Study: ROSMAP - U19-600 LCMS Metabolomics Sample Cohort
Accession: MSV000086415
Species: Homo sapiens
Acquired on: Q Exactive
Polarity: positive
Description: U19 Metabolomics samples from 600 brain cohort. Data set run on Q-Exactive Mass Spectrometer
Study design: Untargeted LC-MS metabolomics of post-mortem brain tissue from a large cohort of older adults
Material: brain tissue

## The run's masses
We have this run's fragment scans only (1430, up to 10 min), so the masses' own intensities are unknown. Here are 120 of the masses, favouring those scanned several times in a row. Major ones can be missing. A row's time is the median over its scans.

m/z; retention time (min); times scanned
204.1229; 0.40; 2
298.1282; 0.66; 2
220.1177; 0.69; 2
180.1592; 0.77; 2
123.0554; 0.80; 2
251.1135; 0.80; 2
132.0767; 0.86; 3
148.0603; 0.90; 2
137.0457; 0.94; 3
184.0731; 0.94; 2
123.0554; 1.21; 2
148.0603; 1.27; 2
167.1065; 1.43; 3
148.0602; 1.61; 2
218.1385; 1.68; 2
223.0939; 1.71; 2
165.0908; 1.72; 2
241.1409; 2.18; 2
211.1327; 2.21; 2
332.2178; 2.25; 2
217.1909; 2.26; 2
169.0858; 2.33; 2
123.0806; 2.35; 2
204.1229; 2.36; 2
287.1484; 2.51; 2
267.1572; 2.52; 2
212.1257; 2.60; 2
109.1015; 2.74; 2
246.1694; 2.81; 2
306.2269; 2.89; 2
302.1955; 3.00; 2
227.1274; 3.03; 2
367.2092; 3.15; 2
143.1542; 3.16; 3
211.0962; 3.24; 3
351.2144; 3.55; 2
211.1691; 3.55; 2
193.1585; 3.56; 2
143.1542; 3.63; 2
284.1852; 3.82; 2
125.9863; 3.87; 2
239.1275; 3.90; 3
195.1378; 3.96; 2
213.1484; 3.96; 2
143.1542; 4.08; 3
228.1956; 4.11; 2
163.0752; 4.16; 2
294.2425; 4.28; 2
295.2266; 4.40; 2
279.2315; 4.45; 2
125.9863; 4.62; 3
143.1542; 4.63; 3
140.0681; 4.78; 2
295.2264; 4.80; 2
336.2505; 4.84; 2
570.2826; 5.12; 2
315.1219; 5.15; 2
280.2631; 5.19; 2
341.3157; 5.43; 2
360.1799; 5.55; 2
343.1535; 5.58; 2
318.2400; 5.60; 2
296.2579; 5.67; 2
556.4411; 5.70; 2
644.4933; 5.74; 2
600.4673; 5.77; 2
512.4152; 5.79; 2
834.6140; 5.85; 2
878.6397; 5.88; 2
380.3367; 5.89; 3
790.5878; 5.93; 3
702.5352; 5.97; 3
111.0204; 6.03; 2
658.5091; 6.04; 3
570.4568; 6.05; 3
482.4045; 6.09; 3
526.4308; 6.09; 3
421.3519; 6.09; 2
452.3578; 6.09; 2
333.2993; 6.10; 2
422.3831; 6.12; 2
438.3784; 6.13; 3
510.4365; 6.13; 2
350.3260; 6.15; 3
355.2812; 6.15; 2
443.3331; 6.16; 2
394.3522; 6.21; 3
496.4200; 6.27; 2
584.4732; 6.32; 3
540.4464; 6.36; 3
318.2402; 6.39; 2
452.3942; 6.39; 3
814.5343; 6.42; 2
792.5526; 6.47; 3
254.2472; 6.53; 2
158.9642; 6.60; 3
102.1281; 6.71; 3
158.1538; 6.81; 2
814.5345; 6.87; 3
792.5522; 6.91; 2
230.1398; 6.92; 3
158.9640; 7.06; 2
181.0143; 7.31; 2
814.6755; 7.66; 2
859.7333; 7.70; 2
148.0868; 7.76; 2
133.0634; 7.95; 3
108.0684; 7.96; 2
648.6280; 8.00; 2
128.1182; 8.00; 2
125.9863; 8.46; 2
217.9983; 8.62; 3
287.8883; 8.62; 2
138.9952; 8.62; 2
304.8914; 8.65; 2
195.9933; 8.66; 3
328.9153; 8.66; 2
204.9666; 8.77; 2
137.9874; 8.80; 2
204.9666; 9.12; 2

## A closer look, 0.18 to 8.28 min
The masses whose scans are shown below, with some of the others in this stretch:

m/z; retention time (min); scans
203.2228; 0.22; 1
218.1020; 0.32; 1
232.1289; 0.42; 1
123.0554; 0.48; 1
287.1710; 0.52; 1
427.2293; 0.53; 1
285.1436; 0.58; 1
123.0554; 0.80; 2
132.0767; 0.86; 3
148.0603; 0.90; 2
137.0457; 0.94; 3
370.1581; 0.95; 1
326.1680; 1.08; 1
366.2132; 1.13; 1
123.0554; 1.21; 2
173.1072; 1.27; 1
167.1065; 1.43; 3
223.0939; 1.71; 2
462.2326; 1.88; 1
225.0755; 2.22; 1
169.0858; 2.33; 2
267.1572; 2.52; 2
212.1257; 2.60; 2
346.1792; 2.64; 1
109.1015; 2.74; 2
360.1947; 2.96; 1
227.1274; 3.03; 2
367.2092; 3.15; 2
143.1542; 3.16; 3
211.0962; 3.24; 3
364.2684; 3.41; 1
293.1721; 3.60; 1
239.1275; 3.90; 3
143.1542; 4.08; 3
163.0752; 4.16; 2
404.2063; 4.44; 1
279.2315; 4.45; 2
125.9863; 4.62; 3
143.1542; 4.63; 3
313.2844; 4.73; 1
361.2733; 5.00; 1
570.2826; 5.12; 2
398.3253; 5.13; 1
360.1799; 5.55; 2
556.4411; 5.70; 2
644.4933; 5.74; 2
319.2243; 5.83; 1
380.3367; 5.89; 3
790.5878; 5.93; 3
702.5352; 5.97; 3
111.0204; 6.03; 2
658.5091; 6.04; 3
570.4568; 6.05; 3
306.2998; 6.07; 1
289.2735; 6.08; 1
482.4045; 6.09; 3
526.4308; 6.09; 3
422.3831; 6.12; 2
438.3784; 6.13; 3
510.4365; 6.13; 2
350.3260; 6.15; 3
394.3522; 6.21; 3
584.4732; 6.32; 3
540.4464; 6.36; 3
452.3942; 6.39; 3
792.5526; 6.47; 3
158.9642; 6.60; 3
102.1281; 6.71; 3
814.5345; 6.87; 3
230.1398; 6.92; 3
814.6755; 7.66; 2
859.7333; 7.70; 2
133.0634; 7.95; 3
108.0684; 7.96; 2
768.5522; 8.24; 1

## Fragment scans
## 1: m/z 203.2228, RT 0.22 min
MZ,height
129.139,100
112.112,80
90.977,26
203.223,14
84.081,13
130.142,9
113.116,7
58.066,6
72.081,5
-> [M+H]+ of Spermine (C10H26N4); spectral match. NCCCNCCCCNCCCN. Compound class: Organonitrogen compounds.
Annotated peaks: 203.223 C10H27N4+ (precursor) | 129.139 C7H17N2+ (piece *CCCCNCCCN) | 84.081 C5H10N+ | 72.081 C4H10N+ (loss of C6H17N3) | 58.066 C3H8N+ (loss of C7H19N3)

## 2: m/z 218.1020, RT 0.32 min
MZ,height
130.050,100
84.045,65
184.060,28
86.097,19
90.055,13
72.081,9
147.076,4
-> Ion C9H16NO5+, likely [M+H]+ of C9H15NO5; structure open. Class: Carboxylic acids and derivatives.
Annotated peaks: 184.060 C8H10NO4+ | 130.050 C5H8NO3+ (loss of C4H8O2) | 90.055 C3H8NO2+ (loss of C6H8O3) | 86.097 C5H12N+ (loss of C4H4O5) | 84.045 C4H6NO+ (loss of C5H10O4) | 72.081 C4H10N+ (loss of C5H6O5)

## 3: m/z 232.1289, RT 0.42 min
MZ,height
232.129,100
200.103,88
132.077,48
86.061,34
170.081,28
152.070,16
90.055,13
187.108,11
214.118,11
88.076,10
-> The ion is C9H18N3O4+.
Annotated peaks: 232.129 C9H18N3O4+ (precursor) | 214.118 C9H16N3O3+ (loss of H2O) | 200.103 C8H14N3O3+ (loss of CH4O) | 187.108 C8H15N2O3+ (loss of CH3NO) | 170.081 C8H12NO3+ (loss of CH6N2O) | 152.070 C8H10NO2+ | 132.077 C4H10N3O2+ (loss of C5H8O2) | 90.055 C3H8NO2+ (loss of C6H10N2O2) | 88.076 C4H10NO+ (loss of C5H8N2O3) | 86.061 C4H8NO+ (loss of C5H10N2O3)

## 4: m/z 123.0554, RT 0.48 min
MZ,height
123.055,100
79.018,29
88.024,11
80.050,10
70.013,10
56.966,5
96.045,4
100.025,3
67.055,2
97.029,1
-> Ion C6H7N2O+, likely [M+H]+ of C6H6N2O; structure open. Class: Pyridines and derivatives.
Annotated peaks: 123.055 C6H7N2O+ (precursor) | 96.045 C5H6NO+ (loss of HCN) | 80.050 C5H6N+ (loss of HNCO) | 79.018 C5H3O+ (loss of CH4N2) | 67.055 C5H7+ (loss of CN2O)
Possible structures for C6H6N2O [M+H]+ (probability): 40% Nicotinamide, NC(=O)c1cccnc1 | 60% not listed

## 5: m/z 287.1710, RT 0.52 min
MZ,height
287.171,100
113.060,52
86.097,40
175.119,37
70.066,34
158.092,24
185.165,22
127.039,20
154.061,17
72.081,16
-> Ion C12H23N4O4+, likely [M+H]+ of C12H22N4O4; structure open. Class: Carboxylic acids and derivatives.
Annotated peaks: 287.171 C12H23N4O4+ (precursor) | 185.165 C10H21N2O+ (loss of C2H2N2O3) | 175.119 C6H15N4O2+ (loss of C6H8O2) | 158.092 C6H12N3O2+ (loss of C6H11NO2) | 154.061 C6H8N3O2+ (loss of C6H15NO2) | 127.039 C6H7O3+ (loss of C6H16N4O) | 113.060 C6H9O2+ (loss of C6H14N4O2) | 86.097 C5H12N+ | 72.081 C4H10N+ | 70.066 C4H8N+
Possible structures for C12H22N4O4 [M+H]+ (probability): 12% CC(=O)CCCC(=O)NC(CCCNC(=N)N)C(=O)O (in silico) | 3% CCC(=O)CCC(=O)NC(CCCNC(=N)N)C(=O)O (in silico) | 85% not listed

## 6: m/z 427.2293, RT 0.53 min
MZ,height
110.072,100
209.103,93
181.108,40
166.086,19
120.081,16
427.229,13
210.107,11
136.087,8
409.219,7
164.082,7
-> Ion C18H31N6O6+, likely [M+H]+ of C18H30N6O6; structure open. Class: Polypeptides.
Annotated peaks: 427.229 C18H31N6O6+ (precursor) | 409.219 C18H29N6O5+ (loss of H2O) | 166.086 C9H12NO2+ | 164.082 C8H10N3O+ | 136.087 C7H10N3+ | 120.081 C8H10N+ | 110.072 C5H8N3+
Possible structures for C18H30N6O6 [M+H]+ (probability): 4% CCC(C)C(NC(=O)C(CO)NC(=O)C(Cc1cnc[nH]1)NC(=O)C(C)N)C(=O)O | 4% CC(C)CC(NC(=O)C(CO)NC(=O)C(C)NC(=O)C(N)Cc1cnc[nH]1)C(=O)O (in silico) | 3% CCC(C)C(NC(=O)C(CO)NC(=O)C(C)NC(=O)C(N)Cc1cnc[nH]1)C(=O)O (in silico) | 89% not listed

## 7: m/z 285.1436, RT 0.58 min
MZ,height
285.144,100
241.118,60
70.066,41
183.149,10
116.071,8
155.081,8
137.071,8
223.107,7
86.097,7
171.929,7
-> Low-mass fragments fit 137.071 C7H9N2O+, 116.071 C5H10NO2+, 86.097 C5H12N+. No confident formula. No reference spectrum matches.

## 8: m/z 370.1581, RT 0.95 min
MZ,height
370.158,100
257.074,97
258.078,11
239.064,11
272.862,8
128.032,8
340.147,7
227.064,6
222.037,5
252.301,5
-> Ion C14H25N3NaO7+, likely [M+Na]+ of C14H25N3O7; structure open.
Annotated peaks: 370.158 C14H25N3NaO7+ (precursor) | 257.074 C8H14N2NaO6+ (loss of C6H11NO) | 239.064 C8H12N2NaO5+ (loss of C6H13NO2) | 227.064 C7H12N2NaO5+ (loss of C7H13NO2) | 222.037 C5H8N3O7+ (loss of C9H17Na) | 128.032 C3H7NNaO3+

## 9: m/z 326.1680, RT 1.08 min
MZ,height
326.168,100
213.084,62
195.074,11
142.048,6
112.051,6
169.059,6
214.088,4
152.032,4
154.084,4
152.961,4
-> Ion C13H25N3NaO5+, likely [M+Na]+ of C13H25N3O5; structure open.
Annotated peaks: 326.168 C13H25N3NaO5+ (precursor) | 213.084 C7H14N2NaO4+ (loss of C6H11NO) | 195.074 C7H12N2NaO3+ (loss of C6H13NO2) | 169.059 C5H10N2NaO3+ (loss of C8H15NO2) | 154.084 C6H13NNaO2+ (loss of C7H12N2O3) | 152.032 C5H7NNaO3+ (loss of C8H18N2O2) | 142.048 C4H9NNaO3+ (loss of C9H16N2O2) | 112.051 C4H6N3O+

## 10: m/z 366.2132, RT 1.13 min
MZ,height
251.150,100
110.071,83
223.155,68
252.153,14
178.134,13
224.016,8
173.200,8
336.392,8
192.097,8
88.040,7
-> The ion is C17H28N5O4+. Class: Carboxylic acids and derivatives.
Annotated peaks: 223.155 C11H19N4O+ (loss of C6H9NO3) | 178.134 C10H16N3+ (loss of C7H12N2O4) | 110.071 C5H8N3+ | 88.040 C3H6NO2+

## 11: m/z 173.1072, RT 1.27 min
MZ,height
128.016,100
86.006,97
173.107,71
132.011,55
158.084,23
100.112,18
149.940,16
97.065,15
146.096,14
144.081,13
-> Best ion formula, uncertain: C11H13N2+. May be an in-source fragment. Much of the strong signal is not assigned to this ion.

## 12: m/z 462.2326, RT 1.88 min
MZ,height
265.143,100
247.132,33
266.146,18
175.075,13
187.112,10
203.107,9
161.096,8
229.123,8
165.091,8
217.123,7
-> Ion C21H36NO10+, likely [M+NH4]+ of C21H32O10; structure open.

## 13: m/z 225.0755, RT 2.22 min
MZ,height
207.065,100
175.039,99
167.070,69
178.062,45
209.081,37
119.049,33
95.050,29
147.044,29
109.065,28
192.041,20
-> Tentatively Sinapic acid, COc1cc(C=CC(=O)O)cc(OC)c1O or a related isomer (C11H12O5, [M+H]+).
Annotated peaks: 207.065 C11H11O4+ (loss of H2O) | 192.041 C10H8O4+• | 178.062 C10H10O3+• | 175.039 C10H7O3+ | 167.070 C9H11O3+ (loss of C2H2O2) | 147.044 C9H7O2+ (loss of C2H6O3) | 119.049 C8H7O+ (loss of C3H6O4) | 109.065 C7H9O+ (loss of C4H4O4) | 95.050 C6H7O+ (loss of C5H6O4)
Possible structures for C11H12O5 [M+H]+ (probability): 26% Sinapic acid, COc1cc(C=CC(=O)O)cc(OC)c1O | 74% not listed

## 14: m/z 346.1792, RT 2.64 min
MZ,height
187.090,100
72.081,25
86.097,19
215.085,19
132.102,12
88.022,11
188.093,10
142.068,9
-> Ion C15H28N3O4S+, likely [M+H]+ of C15H27N3O4S; structure open. Class: Carboxylic acids and derivatives.
Annotated peaks: 215.085 C9H15N2O2S+ (loss of C6H13NO2) | 187.090 C8H15N2OS+ (loss of C7H13NO3) | 142.068 C7H12NS+ | 132.102 C6H14NO2+ | 88.022 C3H6NS+ | 86.097 C5H12N+ | 72.081 C4H10N+
Possible structures for C15H27N3O4S [M+H]+ (probability): 23% CC(C)CC(NC(=O)C(NC(=O)C1CSCN1)C(C)C)C(=O)O | 7% CCC(C)C(NC(=O)C(NC(=O)C1CSCN1)C(C)C)C(=O)O (in silico) | 70% not listed

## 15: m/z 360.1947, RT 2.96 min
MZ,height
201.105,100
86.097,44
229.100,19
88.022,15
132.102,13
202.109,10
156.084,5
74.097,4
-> Ion C16H30N3O4S+, likely [M+H]+ of C16H29N3O4S; structure open. Class: Carboxylic acids and derivatives.
Annotated peaks: 229.100 C10H17N2O2S+ (loss of C6H13NO2) | 201.105 C9H17N2OS+ (loss of C7H13NO3) | 156.084 C8H14NS+ | 132.102 C6H14NO2+ | 88.022 C3H6NS+ | 86.097 C5H12N+ | 74.097 C4H12N+

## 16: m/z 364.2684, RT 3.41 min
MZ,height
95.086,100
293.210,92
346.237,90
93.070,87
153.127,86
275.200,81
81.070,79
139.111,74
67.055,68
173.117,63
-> The ion is C18H38NO6+. Class: Fatty Acyls.
Annotated peaks: 173.117 C9H17O3+ (loss of C9H21NO3) | 153.127 C10H17O+ | 139.111 C9H15O+ | 95.086 C7H11+ | 93.070 C7H9+ | 81.070 C6H9+ | 67.055 C5H7+

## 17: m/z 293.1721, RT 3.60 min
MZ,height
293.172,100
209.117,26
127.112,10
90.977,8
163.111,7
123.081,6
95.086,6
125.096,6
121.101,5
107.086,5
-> The ion is C15H26NaO4+. Another ion of the same compound would help confirm this.
Annotated peaks: 293.172 C15H26NaO4+ (precursor) | 209.117 C12H17O3+ | 163.111 C11H15O+ | 127.112 C8H15O+ (loss of C7H11NaO3) | 125.096 C8H13O+ (loss of C7H13NaO3) | 123.081 C8H11O+ (loss of C7H15NaO3) | 121.101 C9H13+ (loss of C6H13NaO4) | 107.086 C8H11+ (loss of C7H15NaO4) | 95.086 C7H11+ (loss of C8H15NaO4)

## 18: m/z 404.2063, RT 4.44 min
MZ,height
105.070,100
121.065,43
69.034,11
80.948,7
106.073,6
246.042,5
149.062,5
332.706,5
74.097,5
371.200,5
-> Ion C22H30NO6+, likely [M+NH4]+ of C22H26O6; structure open.
Annotated peaks: 121.065 C8H9O+ | 105.070 C8H9+ | 69.034 C4H5O+
Possible structures for C22H26O6 [M+NH4]+ (probability): 47% Cc1ccc(C2OC3COC(c4ccc(C)cc4)OC3C(C(O)CO)O2)cc1 | 9% Cc1ccc(C2OCC(C(O)C(O)C3COC(c4ccc(C)cc4)O3)O2)cc1 | 4% Cc1ccccc1C1OC2COC(c3ccccc3C)OC2C(C(O)CO)O1 | 3% Cc1ccc(C2OCC(C3OC(c4ccc(C)cc4)OC3C(O)CO)O2)cc1 | 37% not listed

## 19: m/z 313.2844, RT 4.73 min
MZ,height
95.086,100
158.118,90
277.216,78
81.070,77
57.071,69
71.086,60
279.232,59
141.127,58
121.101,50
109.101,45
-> The ion is C18H37N2O2+. Another ion of the same compound would help confirm this.
Annotated peaks: 158.118 C8H16NO2+ (loss of C10H21N) | 141.127 C9H17O+ (loss of C9H20N2O) | 121.101 C9H13+ | 109.101 C8H13+ | 95.086 C7H11+ | 81.070 C6H9+ | 71.086 C5H11+ | 57.071 C4H9+

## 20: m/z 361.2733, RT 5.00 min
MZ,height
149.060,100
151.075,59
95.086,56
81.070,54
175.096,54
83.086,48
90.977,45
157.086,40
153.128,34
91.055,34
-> The ion is C23H37O3+.
Annotated peaks: 157.086 C8H13O3+ | 153.128 C10H17O+ | 151.075 C9H11O2+ | 149.060 C9H9O2+ | 95.086 C7H11+ | 91.055 C7H7+ | 83.086 C6H11+ | 81.070 C6H9+

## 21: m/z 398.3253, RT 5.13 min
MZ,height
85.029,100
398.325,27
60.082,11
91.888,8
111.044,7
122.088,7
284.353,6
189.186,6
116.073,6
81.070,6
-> Best ion formula, uncertain: C23H44NO4+. Class: Fatty Acyls.
Annotated peaks: 398.325 C23H44NO4+ (precursor) | 189.186 C11H25O2+ | 111.044 C6H7O2+ | 85.029 C4H5O2+ | 81.070 C6H9+ | 60.082 C3H10N+

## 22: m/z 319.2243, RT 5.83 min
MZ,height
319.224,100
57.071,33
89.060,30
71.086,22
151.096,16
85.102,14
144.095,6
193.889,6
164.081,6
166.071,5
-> The ion is C18H32NaO3+. Another ion of the same compound would help confirm this.
Annotated peaks: 319.224 C18H32NaO3+ (precursor) | 85.102 C6H13+ | 71.086 C5H11+ | 57.071 C4H9+

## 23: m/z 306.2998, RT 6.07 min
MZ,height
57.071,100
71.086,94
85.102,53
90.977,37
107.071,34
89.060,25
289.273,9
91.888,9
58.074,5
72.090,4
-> Ion C17H40NO3+, likely [M+NH4]+ of C17H36O3; structure open. Class: Organooxygen compounds.
Annotated peaks: 107.071 C4H11O3+ (loss of C13H29N) | 85.102 C6H13+ | 71.086 C5H11+ | 57.071 C4H9+
Possible structures for C17H36O3 [M+NH4]+ (probability): 7% 2-[2-(11-methyldodecoxy)ethoxy]ethanol, CC(C)CCCCCCCCCCOCCOCCO | 6% 2-(2-tridecoxyethoxy)ethanol, CCCCCCCCCCCCCOCCOCCO | 87% not listed

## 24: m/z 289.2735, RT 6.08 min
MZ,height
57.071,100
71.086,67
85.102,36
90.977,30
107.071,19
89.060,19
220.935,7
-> Comes out with scan 23, and together they fit one molecule, C17H36O3, as [M+NH4]+ there and [M+H]+ here. That would make the ion C17H37O3+.
Annotated peaks: 107.071 C4H11O3+ (loss of C13H26) | 85.102 C6H13+ | 71.086 C5H11+ | 57.071 C4H9+

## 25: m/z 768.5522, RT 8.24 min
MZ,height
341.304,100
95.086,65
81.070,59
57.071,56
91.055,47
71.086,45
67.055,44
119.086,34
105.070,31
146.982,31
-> The ion is C43H79NO8P+. Class: Glycerophospholipids.
Annotated peaks: 119.086 C9H11+ | 105.070 C8H9+ | 95.086 C7H11+ | 91.055 C7H7+ | 81.070 C6H9+ | 71.086 C5H11+ | 67.055 C5H7+ | 57.071 C4H9+

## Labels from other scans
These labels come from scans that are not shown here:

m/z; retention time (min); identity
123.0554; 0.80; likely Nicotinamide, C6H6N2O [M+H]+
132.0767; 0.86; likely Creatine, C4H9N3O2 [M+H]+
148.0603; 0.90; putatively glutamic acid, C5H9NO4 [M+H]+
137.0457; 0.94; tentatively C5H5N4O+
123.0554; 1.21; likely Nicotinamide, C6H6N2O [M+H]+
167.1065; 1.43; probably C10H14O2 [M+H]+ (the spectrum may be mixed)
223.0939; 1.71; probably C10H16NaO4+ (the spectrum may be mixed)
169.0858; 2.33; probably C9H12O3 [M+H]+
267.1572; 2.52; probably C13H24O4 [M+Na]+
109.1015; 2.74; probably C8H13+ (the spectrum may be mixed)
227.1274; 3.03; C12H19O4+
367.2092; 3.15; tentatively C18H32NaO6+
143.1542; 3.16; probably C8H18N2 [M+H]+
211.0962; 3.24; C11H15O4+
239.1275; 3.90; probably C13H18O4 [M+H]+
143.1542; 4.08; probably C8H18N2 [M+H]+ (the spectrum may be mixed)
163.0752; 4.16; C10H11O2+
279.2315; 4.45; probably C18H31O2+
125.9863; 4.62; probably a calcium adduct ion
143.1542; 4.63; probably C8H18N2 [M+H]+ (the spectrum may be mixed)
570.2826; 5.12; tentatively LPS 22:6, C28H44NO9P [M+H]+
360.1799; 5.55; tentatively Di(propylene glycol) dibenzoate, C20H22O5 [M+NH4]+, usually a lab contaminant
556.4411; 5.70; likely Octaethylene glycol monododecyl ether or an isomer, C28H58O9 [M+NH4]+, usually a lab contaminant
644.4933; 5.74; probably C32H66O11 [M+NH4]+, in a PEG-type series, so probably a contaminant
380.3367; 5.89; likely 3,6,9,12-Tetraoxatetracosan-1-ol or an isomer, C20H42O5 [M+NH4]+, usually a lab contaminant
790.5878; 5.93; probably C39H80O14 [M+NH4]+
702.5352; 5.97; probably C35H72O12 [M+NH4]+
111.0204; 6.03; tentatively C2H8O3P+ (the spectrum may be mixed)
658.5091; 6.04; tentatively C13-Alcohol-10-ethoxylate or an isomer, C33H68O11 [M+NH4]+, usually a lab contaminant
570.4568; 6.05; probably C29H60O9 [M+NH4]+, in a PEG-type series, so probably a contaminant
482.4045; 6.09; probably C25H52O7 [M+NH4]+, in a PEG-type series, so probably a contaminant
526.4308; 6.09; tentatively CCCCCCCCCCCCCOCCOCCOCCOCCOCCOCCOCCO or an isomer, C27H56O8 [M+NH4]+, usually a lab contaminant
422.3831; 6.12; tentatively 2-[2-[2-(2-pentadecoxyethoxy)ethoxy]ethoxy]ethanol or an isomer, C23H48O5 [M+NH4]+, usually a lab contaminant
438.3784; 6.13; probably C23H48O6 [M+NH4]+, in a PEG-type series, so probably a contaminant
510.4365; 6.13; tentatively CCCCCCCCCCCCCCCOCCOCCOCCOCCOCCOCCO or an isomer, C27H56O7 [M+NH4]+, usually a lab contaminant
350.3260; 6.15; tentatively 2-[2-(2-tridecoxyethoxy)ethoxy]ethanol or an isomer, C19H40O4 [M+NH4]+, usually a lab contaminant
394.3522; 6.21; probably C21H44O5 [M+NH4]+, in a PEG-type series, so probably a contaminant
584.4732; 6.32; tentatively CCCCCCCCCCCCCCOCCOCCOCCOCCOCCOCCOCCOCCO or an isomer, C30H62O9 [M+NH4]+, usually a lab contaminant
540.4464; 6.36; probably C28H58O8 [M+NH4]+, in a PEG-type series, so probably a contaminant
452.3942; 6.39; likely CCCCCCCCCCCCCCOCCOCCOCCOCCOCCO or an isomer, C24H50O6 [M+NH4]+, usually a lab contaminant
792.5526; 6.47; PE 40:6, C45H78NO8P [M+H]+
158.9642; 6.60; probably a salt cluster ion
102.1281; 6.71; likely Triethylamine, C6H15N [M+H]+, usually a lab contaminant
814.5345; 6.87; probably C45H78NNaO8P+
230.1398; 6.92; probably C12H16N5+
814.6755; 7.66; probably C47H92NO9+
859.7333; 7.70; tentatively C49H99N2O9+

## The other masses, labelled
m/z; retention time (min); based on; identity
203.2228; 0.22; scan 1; putatively Spermine, C10H26N4 [M+H]+
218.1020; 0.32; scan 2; probably C9H15NO5 [M+H]+
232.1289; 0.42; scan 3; C9H18N3O4+
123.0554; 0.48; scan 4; probably C6H6N2O [M+H]+
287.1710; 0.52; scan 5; probably C12H22N4O4 [M+H]+
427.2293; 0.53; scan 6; probably C18H30N6O6 [M+H]+
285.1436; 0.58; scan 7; unknown
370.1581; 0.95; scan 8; probably C14H25N3O7 [M+Na]+
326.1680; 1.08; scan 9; probably C13H25N3O5 [M+Na]+
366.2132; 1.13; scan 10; C17H28N5O4+
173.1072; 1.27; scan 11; tentatively C11H13N2+ (the spectrum may be mixed)
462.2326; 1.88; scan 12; probably C21H32O10 [M+NH4]+
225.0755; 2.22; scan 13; tentatively Sinapic acid or an isomer, C11H12O5 [M+H]+
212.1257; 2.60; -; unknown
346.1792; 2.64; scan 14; probably C15H27N3O4S [M+H]+
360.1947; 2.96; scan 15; probably C16H29N3O4S [M+H]+
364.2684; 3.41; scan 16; C18H38NO6+
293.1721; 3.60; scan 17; probably C15H26NaO4+
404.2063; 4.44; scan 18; probably C22H26O6 [M+NH4]+
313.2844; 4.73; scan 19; probably C18H37N2O2+
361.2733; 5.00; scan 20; C23H37O3+
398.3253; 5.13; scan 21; tentatively C23H44NO4+
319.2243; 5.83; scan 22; probably C18H32NaO3+
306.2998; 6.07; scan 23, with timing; probably [M+NH4]+ of the molecule that gives 289.2735 (C17H36O3), in a PEG-type series, so probably a contaminant
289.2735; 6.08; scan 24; probably C17H36O3 [M+H]+, in a PEG-type series, so probably a contaminant
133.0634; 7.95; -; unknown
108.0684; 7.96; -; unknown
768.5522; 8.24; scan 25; C43H79NO8P+

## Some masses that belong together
- At 6.08 min, 2 masses probably come from one molecule, C17H36O3, in a PEG-type series, so probably a contaminant: 289.2735 [M+H]+ and 306.2998 [M+NH4]+.